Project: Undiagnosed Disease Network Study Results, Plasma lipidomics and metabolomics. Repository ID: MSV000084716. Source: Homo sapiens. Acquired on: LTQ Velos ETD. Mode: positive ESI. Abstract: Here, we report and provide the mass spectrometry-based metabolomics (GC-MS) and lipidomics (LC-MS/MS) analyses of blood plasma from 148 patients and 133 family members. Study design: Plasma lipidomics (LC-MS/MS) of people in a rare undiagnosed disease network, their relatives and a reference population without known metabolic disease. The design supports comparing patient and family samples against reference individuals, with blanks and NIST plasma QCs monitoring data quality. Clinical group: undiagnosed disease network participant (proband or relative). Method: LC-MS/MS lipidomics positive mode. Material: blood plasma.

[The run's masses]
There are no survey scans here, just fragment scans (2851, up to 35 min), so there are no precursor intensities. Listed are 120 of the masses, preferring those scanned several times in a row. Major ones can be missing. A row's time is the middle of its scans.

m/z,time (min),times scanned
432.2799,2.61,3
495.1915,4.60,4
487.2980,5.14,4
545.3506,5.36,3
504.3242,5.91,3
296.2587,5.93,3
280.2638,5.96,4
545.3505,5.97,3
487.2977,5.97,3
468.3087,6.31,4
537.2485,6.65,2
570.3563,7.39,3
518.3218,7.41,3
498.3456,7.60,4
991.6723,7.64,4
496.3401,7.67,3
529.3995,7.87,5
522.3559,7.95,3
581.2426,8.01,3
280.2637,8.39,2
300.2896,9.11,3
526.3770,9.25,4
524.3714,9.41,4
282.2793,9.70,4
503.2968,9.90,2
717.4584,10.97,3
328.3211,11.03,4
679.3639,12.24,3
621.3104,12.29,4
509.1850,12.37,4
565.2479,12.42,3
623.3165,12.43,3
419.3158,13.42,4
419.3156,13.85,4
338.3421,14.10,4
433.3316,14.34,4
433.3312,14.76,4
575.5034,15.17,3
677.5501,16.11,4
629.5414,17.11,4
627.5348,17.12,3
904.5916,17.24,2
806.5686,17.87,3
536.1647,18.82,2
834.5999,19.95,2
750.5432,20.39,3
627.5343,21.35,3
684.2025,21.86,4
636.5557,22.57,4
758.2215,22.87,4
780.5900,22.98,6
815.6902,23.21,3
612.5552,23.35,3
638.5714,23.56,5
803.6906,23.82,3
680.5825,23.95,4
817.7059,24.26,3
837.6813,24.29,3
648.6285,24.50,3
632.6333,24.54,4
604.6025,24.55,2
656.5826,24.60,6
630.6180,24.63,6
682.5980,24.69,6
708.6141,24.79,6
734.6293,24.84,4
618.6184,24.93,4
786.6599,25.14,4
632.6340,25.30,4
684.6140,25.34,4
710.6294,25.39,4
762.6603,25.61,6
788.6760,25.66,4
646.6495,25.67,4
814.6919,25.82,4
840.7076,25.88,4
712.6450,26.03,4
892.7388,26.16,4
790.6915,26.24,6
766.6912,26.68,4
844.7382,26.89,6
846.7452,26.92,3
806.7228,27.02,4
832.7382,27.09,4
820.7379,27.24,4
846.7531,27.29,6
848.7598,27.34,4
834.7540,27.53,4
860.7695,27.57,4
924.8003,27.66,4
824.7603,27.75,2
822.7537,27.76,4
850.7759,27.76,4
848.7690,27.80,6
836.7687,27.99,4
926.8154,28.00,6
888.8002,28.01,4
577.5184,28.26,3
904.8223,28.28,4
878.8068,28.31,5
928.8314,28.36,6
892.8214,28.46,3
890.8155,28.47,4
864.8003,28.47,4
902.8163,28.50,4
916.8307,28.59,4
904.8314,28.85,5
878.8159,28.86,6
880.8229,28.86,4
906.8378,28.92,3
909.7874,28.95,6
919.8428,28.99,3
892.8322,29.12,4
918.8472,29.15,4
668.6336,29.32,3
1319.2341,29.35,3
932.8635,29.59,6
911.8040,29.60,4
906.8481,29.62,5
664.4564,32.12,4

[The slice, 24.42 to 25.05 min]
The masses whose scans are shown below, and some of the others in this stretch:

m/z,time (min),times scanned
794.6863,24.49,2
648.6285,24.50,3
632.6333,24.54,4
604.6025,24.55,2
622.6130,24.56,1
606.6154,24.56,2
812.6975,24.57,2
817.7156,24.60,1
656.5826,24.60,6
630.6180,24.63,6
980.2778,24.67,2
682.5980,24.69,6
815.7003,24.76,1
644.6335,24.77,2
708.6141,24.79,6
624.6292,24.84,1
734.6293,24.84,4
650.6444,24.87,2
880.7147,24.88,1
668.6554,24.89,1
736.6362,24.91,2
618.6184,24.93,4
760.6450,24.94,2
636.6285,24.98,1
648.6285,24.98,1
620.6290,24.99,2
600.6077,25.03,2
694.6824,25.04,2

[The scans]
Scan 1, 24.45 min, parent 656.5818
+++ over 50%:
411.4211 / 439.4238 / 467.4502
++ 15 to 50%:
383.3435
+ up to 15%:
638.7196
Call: Best ion formula, uncertain: C39H78NO6+.

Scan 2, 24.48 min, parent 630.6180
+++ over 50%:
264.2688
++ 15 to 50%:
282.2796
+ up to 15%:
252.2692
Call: A weak lead: Cer 42:2;O2, C42H81NO3, [M+H-H2O]+.
Peaks:
- 282.2796: C18H36NO+
- 264.2688: C18H34N+
- 252.2692: C17H34N+

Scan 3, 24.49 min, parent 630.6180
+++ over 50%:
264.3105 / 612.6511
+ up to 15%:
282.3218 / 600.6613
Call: The ion is C42H80NO2+. This scan alone may not settle the call. Some main peaks are unassigned, so the spectrum may be mixed.

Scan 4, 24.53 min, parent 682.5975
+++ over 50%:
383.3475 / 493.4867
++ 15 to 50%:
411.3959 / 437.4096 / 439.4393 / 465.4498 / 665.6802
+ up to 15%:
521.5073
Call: Best ion formula, uncertain: C41H80NO6+.

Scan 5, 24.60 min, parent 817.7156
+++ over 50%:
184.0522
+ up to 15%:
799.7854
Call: Probably SM 42:0;O2, C47H97N2O6P, as [M+H]+. This scan alone may not settle the call.

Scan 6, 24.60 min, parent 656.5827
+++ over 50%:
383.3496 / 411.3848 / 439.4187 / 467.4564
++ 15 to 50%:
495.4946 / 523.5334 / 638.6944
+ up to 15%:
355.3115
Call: Best ion formula, uncertain: C39H78NO6+. This scan alone may not settle the call.

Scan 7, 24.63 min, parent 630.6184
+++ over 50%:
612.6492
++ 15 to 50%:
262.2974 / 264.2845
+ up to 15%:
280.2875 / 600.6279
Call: The ion is C42H80NO2+. This scan alone may not settle the call. Some main peaks are unassigned, so the spectrum may be mixed.

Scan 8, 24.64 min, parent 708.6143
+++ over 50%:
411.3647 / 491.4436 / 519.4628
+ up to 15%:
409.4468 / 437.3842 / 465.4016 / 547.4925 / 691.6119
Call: Best ion formula, uncertain: C43H82NO6+. This scan alone may not settle the call.

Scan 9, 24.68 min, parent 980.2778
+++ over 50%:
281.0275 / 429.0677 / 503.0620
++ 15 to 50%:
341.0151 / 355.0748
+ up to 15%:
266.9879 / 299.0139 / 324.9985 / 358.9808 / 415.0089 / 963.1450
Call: C45H51NNaO22+; most likely C45H51NO22 as [M+Na]+. No structure assigned. This scan alone may not settle the call.
Peaks:
- 503.0620: C26H15O11+
- 341.0151: C13H9O11+
- 281.0275: C10H10NaO8+

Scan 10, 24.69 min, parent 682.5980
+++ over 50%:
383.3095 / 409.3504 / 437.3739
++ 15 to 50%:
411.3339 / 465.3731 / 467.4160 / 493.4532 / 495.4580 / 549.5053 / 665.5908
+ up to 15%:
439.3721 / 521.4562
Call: Best ion formula, uncertain: C41H80NO6+.

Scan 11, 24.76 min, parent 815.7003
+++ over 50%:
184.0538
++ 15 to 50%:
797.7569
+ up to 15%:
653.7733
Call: Best ion formula, uncertain: C47H96N2O6P+.

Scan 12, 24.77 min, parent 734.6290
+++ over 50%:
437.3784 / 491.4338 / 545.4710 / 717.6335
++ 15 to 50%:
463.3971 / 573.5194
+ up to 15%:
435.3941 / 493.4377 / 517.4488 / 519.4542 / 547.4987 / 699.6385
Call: The ion is C45H84NO6+. This scan alone may not settle the call.

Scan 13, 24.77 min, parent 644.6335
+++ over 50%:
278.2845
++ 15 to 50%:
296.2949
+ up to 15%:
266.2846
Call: The ion is C43H82NO2+.
Peaks:
- 296.2949: C19H38NO+
- 278.2845: C19H36N+
- 266.2846: C18H36N+

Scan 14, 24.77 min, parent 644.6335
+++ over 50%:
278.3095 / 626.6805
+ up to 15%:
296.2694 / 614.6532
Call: The ion is C43H82NO2+. This scan alone may not settle the call. Some main peaks are unassigned, so the spectrum may be mixed.

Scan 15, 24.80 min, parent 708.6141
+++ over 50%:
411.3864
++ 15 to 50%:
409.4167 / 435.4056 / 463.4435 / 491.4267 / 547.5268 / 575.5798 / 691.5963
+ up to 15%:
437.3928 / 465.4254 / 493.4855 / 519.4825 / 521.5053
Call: The ion is C43H82NO6+. This scan alone may not settle the call.

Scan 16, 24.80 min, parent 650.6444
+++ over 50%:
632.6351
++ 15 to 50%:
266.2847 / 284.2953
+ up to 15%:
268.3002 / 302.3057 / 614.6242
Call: A weak lead: Cer 42:1;O2, C42H83NO3, [M+H]+.
Peaks:
- 632.6351: C42H82NO2+
- 614.6242: C42H80NO+
- 302.3057: C18H40NO2+
- 284.2953: C18H38NO+
- 268.3002: C18H38N+
- 266.2847: C18H36N+

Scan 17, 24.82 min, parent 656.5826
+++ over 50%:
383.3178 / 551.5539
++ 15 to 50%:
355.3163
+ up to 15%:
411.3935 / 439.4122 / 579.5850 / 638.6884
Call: Best ion formula, uncertain: C39H78NO6+.

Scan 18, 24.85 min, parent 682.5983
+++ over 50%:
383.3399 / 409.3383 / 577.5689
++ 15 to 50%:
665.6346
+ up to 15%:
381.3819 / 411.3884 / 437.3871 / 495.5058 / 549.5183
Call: Best ion formula, uncertain: C41H80NO6+.

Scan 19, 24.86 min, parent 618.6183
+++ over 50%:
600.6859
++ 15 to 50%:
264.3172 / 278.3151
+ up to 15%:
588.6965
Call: Reads as inorganic or metal-containing ion. This scan alone may not settle the call.

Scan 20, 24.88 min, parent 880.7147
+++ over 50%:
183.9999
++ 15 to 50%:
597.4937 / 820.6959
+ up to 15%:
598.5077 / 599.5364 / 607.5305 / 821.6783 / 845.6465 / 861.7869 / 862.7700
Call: Probably PC O-44:4, C52H98NO7P, as [M+H]+. This scan alone may not settle the call.
Peaks:
- 821.6783: C50H94O6P+
- 820.6959: C50H95NO5P+
- 183.9999: C3H7NO6P+

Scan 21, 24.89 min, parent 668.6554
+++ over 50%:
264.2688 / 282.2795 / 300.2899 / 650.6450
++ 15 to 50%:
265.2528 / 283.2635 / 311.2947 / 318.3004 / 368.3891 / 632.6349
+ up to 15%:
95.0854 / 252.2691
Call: Probably Cer 42:0;O3, C42H85NO4, as [M+H]+.
Peaks:
- 650.6450: C42H84NO3+
- 632.6349: C42H82NO2+
- 368.3891: C24H50NO+
- 318.3004: C18H40NO3+
- 311.2947: C20H39O2+
- 300.2899: C18H38NO2+
- 283.2635: C18H35O2+
- 282.2795: C18H36NO+
- 265.2528: C18H33O+
- 264.2688: C18H34N+
- 252.2691: C17H34N+
- 95.0854: C7H11+

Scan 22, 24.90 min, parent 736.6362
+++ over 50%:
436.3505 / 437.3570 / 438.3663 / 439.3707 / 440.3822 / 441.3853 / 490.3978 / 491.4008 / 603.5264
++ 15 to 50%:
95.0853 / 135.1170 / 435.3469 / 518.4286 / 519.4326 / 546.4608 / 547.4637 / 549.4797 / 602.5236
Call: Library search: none. No confident formula. Fragments with one fitting formula: 135.1170 C10H15+, 95.0853 C7H11+.

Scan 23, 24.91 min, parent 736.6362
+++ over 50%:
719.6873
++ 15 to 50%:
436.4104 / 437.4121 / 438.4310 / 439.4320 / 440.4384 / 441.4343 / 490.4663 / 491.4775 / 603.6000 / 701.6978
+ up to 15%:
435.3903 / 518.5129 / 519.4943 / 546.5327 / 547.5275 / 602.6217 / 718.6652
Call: Best ion formula, uncertain: C45H84NO6+. The selected precursor is its M+2 isotope peak.

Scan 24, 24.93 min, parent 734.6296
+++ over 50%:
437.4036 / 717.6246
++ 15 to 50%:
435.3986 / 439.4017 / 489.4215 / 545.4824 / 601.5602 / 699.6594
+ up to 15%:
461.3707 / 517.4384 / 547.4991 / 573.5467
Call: Best ion formula, uncertain: C45H84NO6+. This scan alone may not settle the call.
Peaks:
- 717.6246: C45H83NO5+•
- 601.5602: C43H71N+•
- 573.5467: C35H73O5+
- 545.4824: C35H63NO3+•

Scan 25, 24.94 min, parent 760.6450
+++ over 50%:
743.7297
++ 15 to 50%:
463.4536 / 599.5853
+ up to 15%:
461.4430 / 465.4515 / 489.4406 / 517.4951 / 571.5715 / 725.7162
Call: The ion is C47H86NO6+. This scan alone may not settle the call. Some main peaks are unassigned, so the spectrum may be mixed.

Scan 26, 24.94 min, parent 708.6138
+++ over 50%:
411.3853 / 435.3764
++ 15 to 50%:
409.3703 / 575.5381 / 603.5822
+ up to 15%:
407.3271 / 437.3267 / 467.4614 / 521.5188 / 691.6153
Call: The ion is C43H82NO6+. This scan alone may not settle the call.

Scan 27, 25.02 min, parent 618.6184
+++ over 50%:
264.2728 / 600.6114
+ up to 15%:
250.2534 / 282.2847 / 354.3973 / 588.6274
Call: Best ion formula, uncertain: C41H80NO2+. This scan alone may not settle the call.

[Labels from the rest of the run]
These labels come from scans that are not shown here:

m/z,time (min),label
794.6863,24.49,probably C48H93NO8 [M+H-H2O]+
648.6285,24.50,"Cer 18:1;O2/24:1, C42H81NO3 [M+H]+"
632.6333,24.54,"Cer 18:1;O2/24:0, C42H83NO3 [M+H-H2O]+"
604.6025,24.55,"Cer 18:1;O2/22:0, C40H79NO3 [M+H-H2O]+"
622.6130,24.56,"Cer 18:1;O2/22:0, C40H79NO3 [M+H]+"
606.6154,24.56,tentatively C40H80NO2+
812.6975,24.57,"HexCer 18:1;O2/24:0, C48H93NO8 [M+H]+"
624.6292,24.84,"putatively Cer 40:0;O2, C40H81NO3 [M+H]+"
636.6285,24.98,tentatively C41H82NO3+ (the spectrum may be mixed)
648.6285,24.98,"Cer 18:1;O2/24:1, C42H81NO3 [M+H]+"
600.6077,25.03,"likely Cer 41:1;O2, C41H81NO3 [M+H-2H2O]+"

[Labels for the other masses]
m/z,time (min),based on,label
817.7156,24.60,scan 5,"likely SM 42:0;O2, C47H97N2O6P [M+H]+"
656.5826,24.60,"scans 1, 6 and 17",tentatively C39H78NO6+
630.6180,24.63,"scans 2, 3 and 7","tentatively Cer 42:2;O2, C42H81NO3 [M+H-H2O]+"
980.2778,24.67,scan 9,probably C45H51NO22 [M+Na]+
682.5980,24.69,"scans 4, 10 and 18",tentatively C41H80NO6+
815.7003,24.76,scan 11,tentatively C47H96N2O6P+
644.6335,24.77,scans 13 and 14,C43H82NO2+
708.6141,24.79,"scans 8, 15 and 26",tentatively C43H82NO6+
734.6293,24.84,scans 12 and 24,probably C45H84NO6+
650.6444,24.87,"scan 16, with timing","tentatively Cer 42:1;O2, C42H83NO3 [M+H]+, though it may just be [M+H-H2O]+ of the molecule that gives 668.6554 (likely Cer 42:0;O3)"
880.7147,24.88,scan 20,"likely PC O-44:4, C52H98NO7P [M+H]+"
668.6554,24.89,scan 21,"likely Cer 42:0;O3, C42H85NO4 [M+H]+"
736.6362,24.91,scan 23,perhaps an isotope peak of C45H84NO6+
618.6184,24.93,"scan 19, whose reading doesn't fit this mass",unlabelled
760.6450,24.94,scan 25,probably C47H86NO6+ (the spectrum may be mixed)
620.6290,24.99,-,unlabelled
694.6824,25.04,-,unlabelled